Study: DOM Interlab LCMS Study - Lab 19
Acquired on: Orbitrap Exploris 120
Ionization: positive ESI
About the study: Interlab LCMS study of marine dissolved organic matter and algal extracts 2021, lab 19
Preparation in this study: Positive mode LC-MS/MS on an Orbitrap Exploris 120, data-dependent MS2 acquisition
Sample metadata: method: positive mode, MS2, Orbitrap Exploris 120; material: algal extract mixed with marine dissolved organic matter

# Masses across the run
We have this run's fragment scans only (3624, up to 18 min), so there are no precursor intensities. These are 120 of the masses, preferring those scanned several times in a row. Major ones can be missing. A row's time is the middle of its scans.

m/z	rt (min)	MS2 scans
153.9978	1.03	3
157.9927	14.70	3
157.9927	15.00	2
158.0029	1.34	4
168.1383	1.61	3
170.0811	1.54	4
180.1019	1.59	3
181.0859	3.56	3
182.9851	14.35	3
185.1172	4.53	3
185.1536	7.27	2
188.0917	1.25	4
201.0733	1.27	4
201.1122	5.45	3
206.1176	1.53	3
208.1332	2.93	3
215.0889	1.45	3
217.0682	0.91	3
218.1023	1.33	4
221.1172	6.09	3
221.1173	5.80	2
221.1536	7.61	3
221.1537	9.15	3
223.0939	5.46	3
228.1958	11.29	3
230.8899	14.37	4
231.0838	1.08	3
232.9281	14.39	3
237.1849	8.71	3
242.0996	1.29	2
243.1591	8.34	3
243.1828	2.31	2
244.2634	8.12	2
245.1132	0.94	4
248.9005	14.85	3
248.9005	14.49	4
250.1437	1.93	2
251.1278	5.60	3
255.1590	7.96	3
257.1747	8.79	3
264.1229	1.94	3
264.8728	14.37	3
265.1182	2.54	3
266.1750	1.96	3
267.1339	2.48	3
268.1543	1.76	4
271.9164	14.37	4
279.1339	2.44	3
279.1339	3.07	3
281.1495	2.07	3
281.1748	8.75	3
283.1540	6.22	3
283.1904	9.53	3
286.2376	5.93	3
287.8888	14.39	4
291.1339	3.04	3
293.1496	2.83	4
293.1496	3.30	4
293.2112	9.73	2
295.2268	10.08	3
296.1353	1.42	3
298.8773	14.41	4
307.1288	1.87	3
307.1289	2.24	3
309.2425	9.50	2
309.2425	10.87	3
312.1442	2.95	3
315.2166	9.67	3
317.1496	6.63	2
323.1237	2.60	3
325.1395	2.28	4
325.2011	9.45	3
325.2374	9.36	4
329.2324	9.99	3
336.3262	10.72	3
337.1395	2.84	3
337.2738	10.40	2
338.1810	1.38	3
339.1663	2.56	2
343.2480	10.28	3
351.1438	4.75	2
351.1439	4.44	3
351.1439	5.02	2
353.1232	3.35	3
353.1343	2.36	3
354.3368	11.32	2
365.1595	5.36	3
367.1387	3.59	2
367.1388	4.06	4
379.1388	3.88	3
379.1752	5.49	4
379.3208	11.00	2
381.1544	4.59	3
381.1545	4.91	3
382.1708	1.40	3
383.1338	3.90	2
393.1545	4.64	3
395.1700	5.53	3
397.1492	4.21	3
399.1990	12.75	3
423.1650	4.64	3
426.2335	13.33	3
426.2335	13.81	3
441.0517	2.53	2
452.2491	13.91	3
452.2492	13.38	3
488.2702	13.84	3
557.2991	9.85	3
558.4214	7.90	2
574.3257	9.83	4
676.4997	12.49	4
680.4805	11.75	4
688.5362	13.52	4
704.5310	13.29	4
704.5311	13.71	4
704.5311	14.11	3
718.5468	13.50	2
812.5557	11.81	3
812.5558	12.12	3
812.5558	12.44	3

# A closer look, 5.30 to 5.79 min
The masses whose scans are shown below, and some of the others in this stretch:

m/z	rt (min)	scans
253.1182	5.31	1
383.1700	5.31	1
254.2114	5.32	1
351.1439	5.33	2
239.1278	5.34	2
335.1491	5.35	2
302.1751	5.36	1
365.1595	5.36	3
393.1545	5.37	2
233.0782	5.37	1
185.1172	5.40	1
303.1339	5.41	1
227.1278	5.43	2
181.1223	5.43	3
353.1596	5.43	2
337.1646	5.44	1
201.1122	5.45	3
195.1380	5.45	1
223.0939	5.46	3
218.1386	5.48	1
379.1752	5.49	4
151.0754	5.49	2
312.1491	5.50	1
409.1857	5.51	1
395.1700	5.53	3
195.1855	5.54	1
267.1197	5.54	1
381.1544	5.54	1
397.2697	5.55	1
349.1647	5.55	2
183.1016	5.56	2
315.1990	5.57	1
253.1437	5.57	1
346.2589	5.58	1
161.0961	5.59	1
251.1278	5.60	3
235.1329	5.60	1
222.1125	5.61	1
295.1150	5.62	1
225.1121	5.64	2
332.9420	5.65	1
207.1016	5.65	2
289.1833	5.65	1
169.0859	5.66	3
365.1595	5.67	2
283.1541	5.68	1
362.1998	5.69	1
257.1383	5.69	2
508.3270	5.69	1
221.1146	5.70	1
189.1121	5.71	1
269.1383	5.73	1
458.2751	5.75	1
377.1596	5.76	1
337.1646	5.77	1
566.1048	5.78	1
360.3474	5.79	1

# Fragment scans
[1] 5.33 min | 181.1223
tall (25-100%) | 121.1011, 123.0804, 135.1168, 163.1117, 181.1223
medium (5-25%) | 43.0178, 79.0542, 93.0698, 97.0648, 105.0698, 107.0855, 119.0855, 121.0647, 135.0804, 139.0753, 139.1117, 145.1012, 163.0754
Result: Composition C11H17O2+; not identified further.
Peak assignments:
- 43.0178 C2H3O+
- 79.0542 C6H7+
- 93.0698 C7H9+
- 97.0648 C6H9O+
- 105.0698 C8H9+
- 107.0855 C8H11+
- 119.0855 C9H11+
- 121.0647 C8H9O+
- 135.0804 C9H11O+
- 135.1168 C10H15+
- 139.0753 C8H11O2+
- 139.1117 C9H15O+
- 145.1012 C11H13+
- 163.1117 C11H15O+
- 181.1223 precursor

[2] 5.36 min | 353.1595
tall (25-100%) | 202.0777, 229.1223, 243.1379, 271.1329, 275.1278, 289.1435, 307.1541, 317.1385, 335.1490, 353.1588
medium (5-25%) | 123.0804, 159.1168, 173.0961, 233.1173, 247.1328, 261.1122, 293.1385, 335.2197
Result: Likely formula C18H24O7 ([M+H]+, ion C18H25O7+).
Peak assignments:
- 159.1168 C12H15+
- 173.0961 C12H13O+
- 229.1223 C15H17O2+
- 233.1173 C14H17O3+
- 243.1379 C16H19O2+
- 247.1328 C15H19O3+
- 261.1122 C15H17O4+
- 271.1329 C17H19O3+
- 275.1278 C16H19O4+
- 289.1435 C17H21O4+
- 293.1385 C16H21O5+
- 307.1541 C17H23O5+
- 317.1385 C18H21O5+
- 335.1490 C18H23O6+
- 353.1588 precursor

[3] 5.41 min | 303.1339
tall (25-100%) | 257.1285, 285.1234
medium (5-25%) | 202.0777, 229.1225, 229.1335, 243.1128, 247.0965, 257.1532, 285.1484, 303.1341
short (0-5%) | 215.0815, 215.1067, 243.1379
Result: Likely formula C16H18N2O4 ([M+H]+, ion C16H19N2O4+).
Chance of each structure for C16H18N2O4 [M+H]+:
- C=CC1=C(C)C(=CC2=C(C)C(CCC(=O)O)C(=O)N2)NC1=O: 8%
- CCC1=C(C)C(=O)NC1=CC1=NC(=O)C(CCC(=O)O)=C1C (in silico): 3%
- not listed: 89%
Peak assignments:
- 215.0815 C12H11N2O2+
- 215.1067 C14H15O2+
- 229.1225 C15H17O2+
- 229.1335 C14H17N2O+
- 243.1128 C14H15N2O2+
- 247.0965 C14H15O4+
- 257.1285 C15H17N2O2+
- 285.1234 C16H17N2O3+
- 303.1341 precursor

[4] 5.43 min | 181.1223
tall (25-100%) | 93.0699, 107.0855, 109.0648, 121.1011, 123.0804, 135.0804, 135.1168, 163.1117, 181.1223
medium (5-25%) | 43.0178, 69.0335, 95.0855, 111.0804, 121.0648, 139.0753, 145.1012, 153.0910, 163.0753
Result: Composition C11H17O2+; not identified further.
Peak assignments:
- 43.0178 C2H3O+
- 69.0335 C4H5O+
- 93.0699 C7H9+
- 95.0855 C7H11+
- 107.0855 C8H11+
- 109.0648 C7H9O+
- 111.0804 C7H11O+
- 121.0648 C8H9O+
- 135.0804 C9H11O+
- 135.1168 C10H15+
- 139.0753 C8H11O2+
- 145.1012 C11H13+
- 153.0910 C9H13O2+
- 163.1117 C11H15O+
- 181.1223 precursor

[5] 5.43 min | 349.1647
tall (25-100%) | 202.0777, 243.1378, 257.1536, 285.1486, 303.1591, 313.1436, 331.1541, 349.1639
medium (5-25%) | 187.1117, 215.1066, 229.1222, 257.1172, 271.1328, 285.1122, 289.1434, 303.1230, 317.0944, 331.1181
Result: Composition C19H25O6+; not identified further.
Peak assignments:
- 187.1117 C13H15O+
- 215.1066 C14H15O2+
- 229.1222 C15H17O2+
- 243.1378 C16H19O2+
- 257.1172 C16H17O3+
- 257.1536 C17H21O2+
- 271.1328 C17H19O3+
- 285.1122 C17H17O4+
- 285.1486 C18H21O3+
- 289.1434 C17H21O4+
- 303.1230 C17H19O5+
- 303.1591 C18H23O4+
- 313.1436 C19H21O4+
- 331.1541 C19H23O5+
- 349.1639 precursor

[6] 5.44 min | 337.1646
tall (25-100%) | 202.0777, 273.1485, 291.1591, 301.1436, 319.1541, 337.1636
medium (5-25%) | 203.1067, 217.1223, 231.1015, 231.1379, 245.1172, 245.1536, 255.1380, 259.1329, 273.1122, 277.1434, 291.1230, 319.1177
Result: Likely formula C18H24O6 ([M+H]+, ion C18H25O6+).
Peak assignments:
- 203.1067 C13H15O2+
- 217.1223 C14H17O2+
- 231.1015 C14H15O3+
- 231.1379 C15H19O2+
- 245.1172 C15H17O3+
- 245.1536 C16H21O2+
- 255.1380 C17H19O2+
- 259.1329 C16H19O3+
- 273.1122 C16H17O4+
- 273.1485 C17H21O3+
- 277.1434 C16H21O4+
- 291.1230 C16H19O5+
- 291.1591 C17H23O4+
- 301.1436 C18H21O4+
- 319.1541 C18H23O5+
- 337.1636 precursor

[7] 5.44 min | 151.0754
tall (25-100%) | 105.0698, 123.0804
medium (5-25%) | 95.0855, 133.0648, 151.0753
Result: Composition C9H11O2+; not identified further.
Peak assignments:
- 95.0855 C7H11+
- 105.0698 C8H9+
- 133.0648 C9H9O+
- 151.0753 precursor

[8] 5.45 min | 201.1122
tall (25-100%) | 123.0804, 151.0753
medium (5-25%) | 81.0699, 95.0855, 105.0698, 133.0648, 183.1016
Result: Composition C10H17O4+; not identified further.
Peak assignments:
- 81.0699 C6H9+
- 95.0855 C7H11+
- 105.0698 C8H9+
- 133.0648 C9H9O+
- 151.0753 C9H11O2+
- 183.1016 C10H15O3+

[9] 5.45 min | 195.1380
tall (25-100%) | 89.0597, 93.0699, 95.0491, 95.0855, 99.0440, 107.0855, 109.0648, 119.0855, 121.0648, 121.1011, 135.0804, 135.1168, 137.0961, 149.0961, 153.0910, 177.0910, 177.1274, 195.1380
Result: Composition C12H19O2+; not identified further.
Peak assignments:
- 93.0699 C7H9+
- 95.0491 C6H7O+
- 95.0855 C7H11+
- 99.0440 C5H7O2+
- 107.0855 C8H11+
- 109.0648 C7H9O+
- 119.0855 C9H11+
- 121.0648 C8H9O+
- 135.0804 C9H11O+
- 135.1168 C10H15+
- 149.0961 C10H13O+
- 153.0910 C9H13O2+
- 177.1274 C12H17O+
- 195.1380 precursor

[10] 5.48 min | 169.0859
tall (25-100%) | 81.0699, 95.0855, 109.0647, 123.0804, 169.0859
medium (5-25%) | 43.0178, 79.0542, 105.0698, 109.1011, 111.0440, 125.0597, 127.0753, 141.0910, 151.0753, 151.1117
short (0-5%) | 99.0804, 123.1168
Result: Composition C9H13O3+; not identified further.
Peak assignments:
- 43.0178 C2H3O+
- 79.0542 C6H7+
- 81.0699 C6H9+
- 95.0855 C7H11+
- 99.0804 C6H11O+
- 105.0698 C8H9+
- 109.0647 C7H9O+
- 111.0440 C6H7O2+
- 125.0597 C7H9O2+
- 127.0753 C7H11O2+
- 141.0910 C8H13O2+
- 151.0753 C9H11O2+
- 169.0859 precursor

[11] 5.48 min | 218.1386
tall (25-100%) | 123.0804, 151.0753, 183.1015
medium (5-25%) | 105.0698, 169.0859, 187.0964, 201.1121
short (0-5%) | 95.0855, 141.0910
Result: Composition C10H20NO4+; not identified further.
Peak assignments:
- 95.0855 C7H11+
- 105.0698 C8H9+
- 141.0910 C8H13O2+
- 151.0753 C9H11O2+
- 169.0859 C9H13O3+
- 183.1015 C10H15O3+
- 187.0964 C9H15O4+
- 201.1121 C10H17O4+

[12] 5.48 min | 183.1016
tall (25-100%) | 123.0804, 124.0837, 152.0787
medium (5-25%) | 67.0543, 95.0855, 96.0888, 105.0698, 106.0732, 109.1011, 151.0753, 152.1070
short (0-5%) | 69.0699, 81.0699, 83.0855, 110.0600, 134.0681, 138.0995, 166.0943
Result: Likely formula C10H14O3 ([M+H]+, ion C10H15O3+). Some main peaks are unassigned, so the spectrum may be mixed.

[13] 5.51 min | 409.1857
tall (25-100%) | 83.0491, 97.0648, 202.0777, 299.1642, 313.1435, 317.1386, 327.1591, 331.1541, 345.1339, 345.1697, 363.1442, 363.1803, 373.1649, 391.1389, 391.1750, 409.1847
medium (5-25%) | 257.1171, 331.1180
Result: Likely formula C21H28O8 ([M+H]+, ion C21H29O8+).
Chance of each structure for C21H28O8 [M+H]+:
- COC1=C(C)C2(O)CC(=O)OC3CC4C(C)C(O)C(O)C(=O)C4(C)C(C1=O)C32C (in silico): 11%
- COC(C)=C1CC2(OC1=O)C1OC1C1(O)C3C(=O)OC(C3C(C)C)C(OC)C21C: 6%
- COC1=C(C)C2(O)CC(=O)OC3C(O)C4C(C)CC(O)C(=O)C4(C)C(C1=O)C32C (in silico): 3%
- not listed: 80%
Peak assignments:
- 83.0491 C5H7O+
- 97.0648 C6H9O+
- 257.1171 C16H17O3+
- 299.1642 C19H23O3+
- 313.1435 C19H21O4+
- 317.1386 C18H21O5+
- 327.1591 C20H23O4+
- 331.1180 C18H19O6+
- 331.1541 C19H23O5+
- 345.1339 C19H21O6+
- 345.1697 C20H25O5+
- 363.1442 C19H23O7+
- 363.1803 C20H27O6+
- 373.1649 C21H25O6+
- 391.1750 C21H27O7+
- 409.1847 precursor

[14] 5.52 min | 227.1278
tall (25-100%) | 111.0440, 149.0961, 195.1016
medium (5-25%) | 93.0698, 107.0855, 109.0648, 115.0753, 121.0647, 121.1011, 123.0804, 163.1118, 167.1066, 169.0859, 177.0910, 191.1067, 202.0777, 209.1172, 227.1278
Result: Likely formula C12H18O4 ([M+H]+, ion C12H19O4+).
Peak assignments:
- 93.0698 C7H9+
- 107.0855 C8H11+
- 109.0648 C7H9O+
- 111.0440 C6H7O2+
- 115.0753 C6H11O2+
- 121.0647 C8H9O+
- 149.0961 C10H13O+
- 163.1118 C11H15O+
- 167.1066 C10H15O2+
- 169.0859 C9H13O3+
- 177.0910 C11H13O2+
- 191.1067 C12H15O2+
- 195.1016 C11H15O3+
- 209.1172 C12H17O3+
- 227.1278 precursor

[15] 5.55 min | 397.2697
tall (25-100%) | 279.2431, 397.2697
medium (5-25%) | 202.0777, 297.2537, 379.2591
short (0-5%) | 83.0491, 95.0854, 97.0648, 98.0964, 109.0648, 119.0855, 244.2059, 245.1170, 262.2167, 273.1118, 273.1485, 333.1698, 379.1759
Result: Likely formula C21H36N2O5 ([M+H]+, ion C21H37N2O5+).
Peak assignments:
- 83.0491 C5H7O+
- 95.0854 C7H11+
- 97.0648 C6H9O+
- 98.0964 C6H12N+
- 109.0648 C7H9O+
- 119.0855 C9H11+
- 244.2059 C17H26N+
- 262.2167 C17H28NO+
- 279.2431 C17H31N2O+
- 297.2537 C17H33N2O2+
- 379.2591 C21H35N2O4+
- 397.2697 precursor

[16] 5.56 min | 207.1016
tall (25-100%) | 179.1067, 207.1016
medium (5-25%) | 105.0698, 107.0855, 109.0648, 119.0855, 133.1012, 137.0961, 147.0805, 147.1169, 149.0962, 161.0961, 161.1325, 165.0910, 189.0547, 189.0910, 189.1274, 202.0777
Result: Composition C12H15O3+; not identified further.
Peak assignments:
- 105.0698 C8H9+
- 107.0855 C8H11+
- 109.0648 C7H9O+
- 119.0855 C9H11+
- 133.1012 C10H13+
- 147.0805 C10H11O+
- 149.0962 C10H13O+
- 161.0961 C11H13O+
- 165.0910 C10H13O2+
- 179.1067 C11H15O2+
- 189.0910 C12H13O2+
- 207.1016 precursor

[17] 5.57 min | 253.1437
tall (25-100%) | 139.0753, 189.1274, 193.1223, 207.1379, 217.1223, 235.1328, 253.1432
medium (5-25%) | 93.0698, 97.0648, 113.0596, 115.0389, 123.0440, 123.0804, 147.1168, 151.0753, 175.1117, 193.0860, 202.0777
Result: Likely formula C14H20O4 ([M+H]+, ion C14H21O4+).
Peak assignments:
- 93.0698 C7H9+
- 97.0648 C6H9O+
- 113.0596 C6H9O2+
- 115.0389 C5H7O3+
- 123.0440 C7H7O2+
- 139.0753 C8H11O2+
- 147.1168 C11H15+
- 151.0753 C9H11O2+
- 175.1117 C12H15O+
- 189.1274 C13H17O+
- 193.0860 C11H13O3+
- 193.1223 C12H17O2+
- 207.1379 C13H19O2+
- 217.1223 C14H17O2+
- 235.1328 C14H19O3+
- 253.1432 precursor

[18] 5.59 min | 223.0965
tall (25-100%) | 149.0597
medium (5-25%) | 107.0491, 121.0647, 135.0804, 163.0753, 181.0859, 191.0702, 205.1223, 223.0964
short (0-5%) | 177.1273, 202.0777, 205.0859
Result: Composition C12H15O4+; not identified further.
Peak assignments:
- 107.0491 C7H7O+
- 121.0647 C8H9O+
- 135.0804 C9H11O+
- 149.0597 C9H9O2+
- 163.0753 C10H11O2+
- 181.0859 C10H13O3+
- 191.0702 C11H11O3+
- 205.0859 C12H13O3+
- 223.0964 precursor

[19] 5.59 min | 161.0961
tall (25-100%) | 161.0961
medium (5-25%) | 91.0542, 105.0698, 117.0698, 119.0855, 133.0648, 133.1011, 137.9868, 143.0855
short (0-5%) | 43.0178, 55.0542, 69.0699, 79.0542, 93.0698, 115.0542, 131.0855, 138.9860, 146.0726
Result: Composition C11H13O+; not identified further.
Peak assignments:
- 43.0178 C2H3O+
- 55.0542 C4H7+
- 69.0699 C5H9+
- 79.0542 C6H7+
- 91.0542 C7H7+
- 93.0698 C7H9+
- 105.0698 C8H9+
- 115.0542 C9H7+
- 117.0698 C9H9+
- 119.0855 C9H11+
- 131.0855 C10H11+
- 133.0648 C9H9O+
- 133.1011 C10H13+
- 143.0855 C11H11+
- 146.0726 C10H10O+•
- 161.0961 precursor

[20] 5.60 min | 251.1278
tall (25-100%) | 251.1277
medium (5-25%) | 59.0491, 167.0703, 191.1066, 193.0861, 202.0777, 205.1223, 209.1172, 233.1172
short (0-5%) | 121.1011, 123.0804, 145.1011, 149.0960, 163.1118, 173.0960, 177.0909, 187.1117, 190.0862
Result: Likely formula C14H18O4 ([M+H]+, ion C14H19O4+).
Peak assignments:
- 59.0491 C3H7O+
- 145.1011 C11H13+
- 149.0960 C10H13O+
- 163.1118 C11H15O+
- 167.0703 C9H11O3+
- 173.0960 C12H13O+
- 177.0909 C11H13O2+
- 187.1117 C13H15O+
- 191.1066 C12H15O2+
- 193.0861 C11H13O3+
- 205.1223 C13H17O2+
- 209.1172 C12H17O3+
- 233.1172 C14H17O3+
- 251.1277 precursor

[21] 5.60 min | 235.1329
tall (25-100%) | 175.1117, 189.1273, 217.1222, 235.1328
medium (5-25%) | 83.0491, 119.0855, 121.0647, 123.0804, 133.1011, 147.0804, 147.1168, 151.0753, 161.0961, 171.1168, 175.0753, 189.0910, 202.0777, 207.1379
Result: Elutes with scan 17, and the two masses fit one molecule, C14H20O4, as [M+H]+ there and [M+H-H2O]+ here. That would make the ion C14H19O3+.
Peak assignments:
- 119.0855 C9H11+
- 121.0647 C8H9O+
- 133.1011 C10H13+
- 147.0804 C10H11O+
- 147.1168 C11H15+
- 151.0753 C9H11O2+
- 161.0961 C11H13O+
- 171.1168 C13H15+
- 175.1117 C12H15O+
- 189.0910 C12H13O2+
- 189.1273 C13H17O+
- 207.1379 C13H19O2+
- 217.1222 C14H17O2+
- 235.1328 precursor

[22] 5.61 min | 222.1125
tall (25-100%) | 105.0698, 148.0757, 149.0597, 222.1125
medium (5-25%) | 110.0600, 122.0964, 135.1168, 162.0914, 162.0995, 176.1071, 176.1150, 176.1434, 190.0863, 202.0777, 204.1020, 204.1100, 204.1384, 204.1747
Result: Likely formula C12H15NO3 ([M+H]+, ion C12H16NO3+).
Peak assignments:
- 105.0698 C8H9+
- 110.0600 C6H8NO+
- 122.0964 C8H12N+
- 135.1168 C10H15+
- 148.0757 C9H10NO+
- 149.0597 C9H9O2+
- 162.0914 C10H12NO+
- 176.1071 C11H14NO+
- 190.0863 C11H12NO2+
- 204.1020 C12H14NO2+
- 222.1125 precursor

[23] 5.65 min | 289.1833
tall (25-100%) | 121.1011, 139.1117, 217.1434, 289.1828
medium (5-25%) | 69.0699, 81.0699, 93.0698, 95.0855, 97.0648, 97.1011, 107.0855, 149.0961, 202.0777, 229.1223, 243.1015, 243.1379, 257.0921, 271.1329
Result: By mass alone: 139.1117 C9H15O+, 97.1011 C7H13+, 97.0648 C6H9O+, 95.0855 C7H11+, 81.0699 C6H9+, 69.0699 C5H9+.

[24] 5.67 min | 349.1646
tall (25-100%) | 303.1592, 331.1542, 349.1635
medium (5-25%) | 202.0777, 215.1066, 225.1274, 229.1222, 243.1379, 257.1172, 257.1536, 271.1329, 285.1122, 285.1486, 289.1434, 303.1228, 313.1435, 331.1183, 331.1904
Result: Composition C19H25O6+; not identified further.
Peak assignments:
- 215.1066 C14H15O2+
- 225.1274 C16H17O+
- 229.1222 C15H17O2+
- 243.1379 C16H19O2+
- 257.1172 C16H17O3+
- 257.1536 C17H21O2+
- 271.1329 C17H19O3+
- 285.1122 C17H17O4+
- 285.1486 C18H21O3+
- 289.1434 C17H21O4+
- 303.1228 C17H19O5+
- 303.1592 C18H23O4+
- 313.1435 C19H21O4+
- 331.1542 C19H23O5+
- 349.1635 precursor

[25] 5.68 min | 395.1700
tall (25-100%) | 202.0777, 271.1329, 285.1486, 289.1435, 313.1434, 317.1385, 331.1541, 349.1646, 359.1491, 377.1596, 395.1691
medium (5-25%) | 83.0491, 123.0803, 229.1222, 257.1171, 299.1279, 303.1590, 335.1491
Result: Likely formula C20H26O8 ([M+H]+, ion C20H27O8+).
Peak assignments:
- 83.0491 C5H7O+
- 229.1222 C15H17O2+
- 257.1171 C16H17O3+
- 271.1329 C17H19O3+
- 285.1486 C18H21O3+
- 289.1435 C17H21O4+
- 299.1279 C18H19O4+
- 303.1590 C18H23O4+
- 313.1434 C19H21O4+
- 317.1385 C18H21O5+
- 331.1541 C19H23O5+
- 335.1491 C18H23O6+
- 349.1646 C19H25O6+
- 359.1491 C20H23O6+
- 377.1596 C20H25O7+
- 395.1691 precursor

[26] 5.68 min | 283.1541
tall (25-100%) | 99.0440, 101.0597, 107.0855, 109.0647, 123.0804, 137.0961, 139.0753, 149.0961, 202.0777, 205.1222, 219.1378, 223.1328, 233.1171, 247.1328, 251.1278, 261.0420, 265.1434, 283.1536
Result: Composition C15H23O5+; not identified further.
Peak assignments:
- 99.0440 C5H7O2+
- 101.0597 C5H9O2+
- 107.0855 C8H11+
- 109.0647 C7H9O+
- 139.0753 C8H11O2+
- 149.0961 C10H13O+
- 205.1222 C13H17O2+
- 219.1378 C14H19O2+
- 223.1328 C13H19O3+
- 233.1171 C14H17O3+
- 247.1328 C15H19O3+
- 251.1278 C14H19O4+
- 265.1434 C15H21O4+
- 283.1536 precursor

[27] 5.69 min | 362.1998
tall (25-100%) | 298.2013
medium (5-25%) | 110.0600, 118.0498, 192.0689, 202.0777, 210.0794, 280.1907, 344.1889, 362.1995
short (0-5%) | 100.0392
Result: Level 4: C17H31NO5S | [M+H]+.
Peak assignments:
- 100.0392 C4H6NO2+
- 110.0600 C6H8NO+
- 118.0498 C4H8NO3+
- 192.0689 C7H14NO3S+
- 210.0794 C7H16NO4S+
- 280.1907 C16H26NO3+
- 298.2013 C16H28NO4+
- 344.1889 C17H30NO4S+
- 362.1995 precursor

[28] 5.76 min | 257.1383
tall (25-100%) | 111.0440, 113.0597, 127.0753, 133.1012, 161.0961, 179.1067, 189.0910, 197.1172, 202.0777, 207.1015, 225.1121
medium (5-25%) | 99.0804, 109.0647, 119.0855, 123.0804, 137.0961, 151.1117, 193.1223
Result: Likely formula C13H20O5 ([M+H]+, ion C13H21O5+).
Peak assignments:
- 99.0804 C6H11O+
- 109.0647 C7H9O+
- 111.0440 C6H7O2+
- 113.0597 C6H9O2+
- 119.0855 C9H11+
- 127.0753 C7H11O2+
- 133.1012 C10H13+
- 151.1117 C10H15O+
- 161.0961 C11H13O+
- 179.1067 C11H15O2+
- 189.0910 C12H13O2+
- 193.1223 C12H17O2+
- 197.1172 C11H17O3+
- 207.1015 C12H15O3+
- 225.1121 C12H17O4+

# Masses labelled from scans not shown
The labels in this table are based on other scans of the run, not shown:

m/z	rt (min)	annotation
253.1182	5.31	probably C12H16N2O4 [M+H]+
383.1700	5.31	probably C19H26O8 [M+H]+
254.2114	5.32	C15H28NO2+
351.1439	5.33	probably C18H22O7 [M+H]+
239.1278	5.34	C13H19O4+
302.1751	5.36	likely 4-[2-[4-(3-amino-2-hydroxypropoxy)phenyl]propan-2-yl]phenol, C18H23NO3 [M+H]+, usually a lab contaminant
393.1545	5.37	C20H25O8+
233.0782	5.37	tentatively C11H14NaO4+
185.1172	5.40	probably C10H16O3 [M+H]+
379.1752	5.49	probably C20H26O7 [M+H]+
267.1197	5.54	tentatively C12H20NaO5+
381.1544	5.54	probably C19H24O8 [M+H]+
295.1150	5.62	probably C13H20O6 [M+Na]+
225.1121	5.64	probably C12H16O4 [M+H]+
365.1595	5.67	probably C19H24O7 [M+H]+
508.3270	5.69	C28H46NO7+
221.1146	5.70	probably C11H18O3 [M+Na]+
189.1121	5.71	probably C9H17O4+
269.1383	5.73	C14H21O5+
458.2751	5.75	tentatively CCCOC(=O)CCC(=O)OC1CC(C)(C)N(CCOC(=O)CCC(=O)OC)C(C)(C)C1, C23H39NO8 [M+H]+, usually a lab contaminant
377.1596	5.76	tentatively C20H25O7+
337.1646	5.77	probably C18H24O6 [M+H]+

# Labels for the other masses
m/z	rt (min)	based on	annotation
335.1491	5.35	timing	probably [M+H-H2O]+ of the molecule that gives 353.1596 (C18H24O7)
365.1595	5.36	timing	probably [M+H-H2O]+ of the molecule that gives 383.1700 (C19H26O8)
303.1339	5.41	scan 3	probably C16H18N2O4 [M+H]+
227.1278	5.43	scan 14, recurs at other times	probably C12H18O4 [M+H]+ (perhaps background, or a peak's tail)
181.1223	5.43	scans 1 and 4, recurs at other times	C11H17O2+ (perhaps background, or a peak's tail)
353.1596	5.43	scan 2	probably C18H24O7 [M+H]+
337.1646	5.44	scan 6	probably C18H24O6 [M+H]+
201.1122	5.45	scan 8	C10H17O4+
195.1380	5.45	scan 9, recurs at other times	C12H19O2+ (perhaps background, or a peak's tail)
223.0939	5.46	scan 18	C12H15O4+
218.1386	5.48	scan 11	C10H20NO4+
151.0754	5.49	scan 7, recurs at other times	C9H11O2+ (perhaps background, or a peak's tail)
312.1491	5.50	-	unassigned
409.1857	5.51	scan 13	probably C21H28O8 [M+H]+
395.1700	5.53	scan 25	probably C20H26O8 [M+H]+
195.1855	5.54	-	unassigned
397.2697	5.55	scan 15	probably C21H36N2O5 [M+H]+
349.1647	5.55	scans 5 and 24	C19H25O6+
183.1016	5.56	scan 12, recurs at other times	probably C10H14O3 [M+H]+ (the spectrum may be mixed) (perhaps background, or a peak's tail)
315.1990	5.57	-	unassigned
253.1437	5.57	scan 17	probably C14H20O4 [M+H]+
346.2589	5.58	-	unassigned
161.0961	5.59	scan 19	C11H13O+
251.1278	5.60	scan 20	probably C14H18O4 [M+H]+
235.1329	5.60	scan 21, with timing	probably [M+H-H2O]+ of the molecule that gives 253.1437 (C14H20O4)
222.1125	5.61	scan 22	probably C12H15NO3 [M+H]+
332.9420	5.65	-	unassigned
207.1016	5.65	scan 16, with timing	probably [M+H-H2O]+ of the molecule that gives 225.1121 (C12H16O4)
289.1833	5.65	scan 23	unassigned
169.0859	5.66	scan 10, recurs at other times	C9H13O3+ (perhaps background, or a peak's tail)
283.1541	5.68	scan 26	C15H23O5+
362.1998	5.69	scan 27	probably C17H31NO5S [M+H]+
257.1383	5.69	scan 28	probably C13H20O5 [M+H]+
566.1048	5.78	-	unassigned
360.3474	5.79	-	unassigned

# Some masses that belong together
- At 5.31 min, 2 masses probably come from one molecule, C19H26O8: 383.1700 [M+H]+ and 365.1595 [M+H-H2O]+.
- At 5.43 min, 2 masses probably come from one molecule, C18H24O7: 353.1596 [M+H]+ and 335.1491 [M+H-H2O]+.
- At 5.57 min, 2 masses probably come from one molecule, C14H20O4: 253.1437 [M+H]+ and 235.1329 [M+H-H2O]+.
- At 5.64 min, 2 masses probably come from one molecule, C12H16O4: 225.1121 [M+H]+ and 207.1016 [M+H-H2O]+.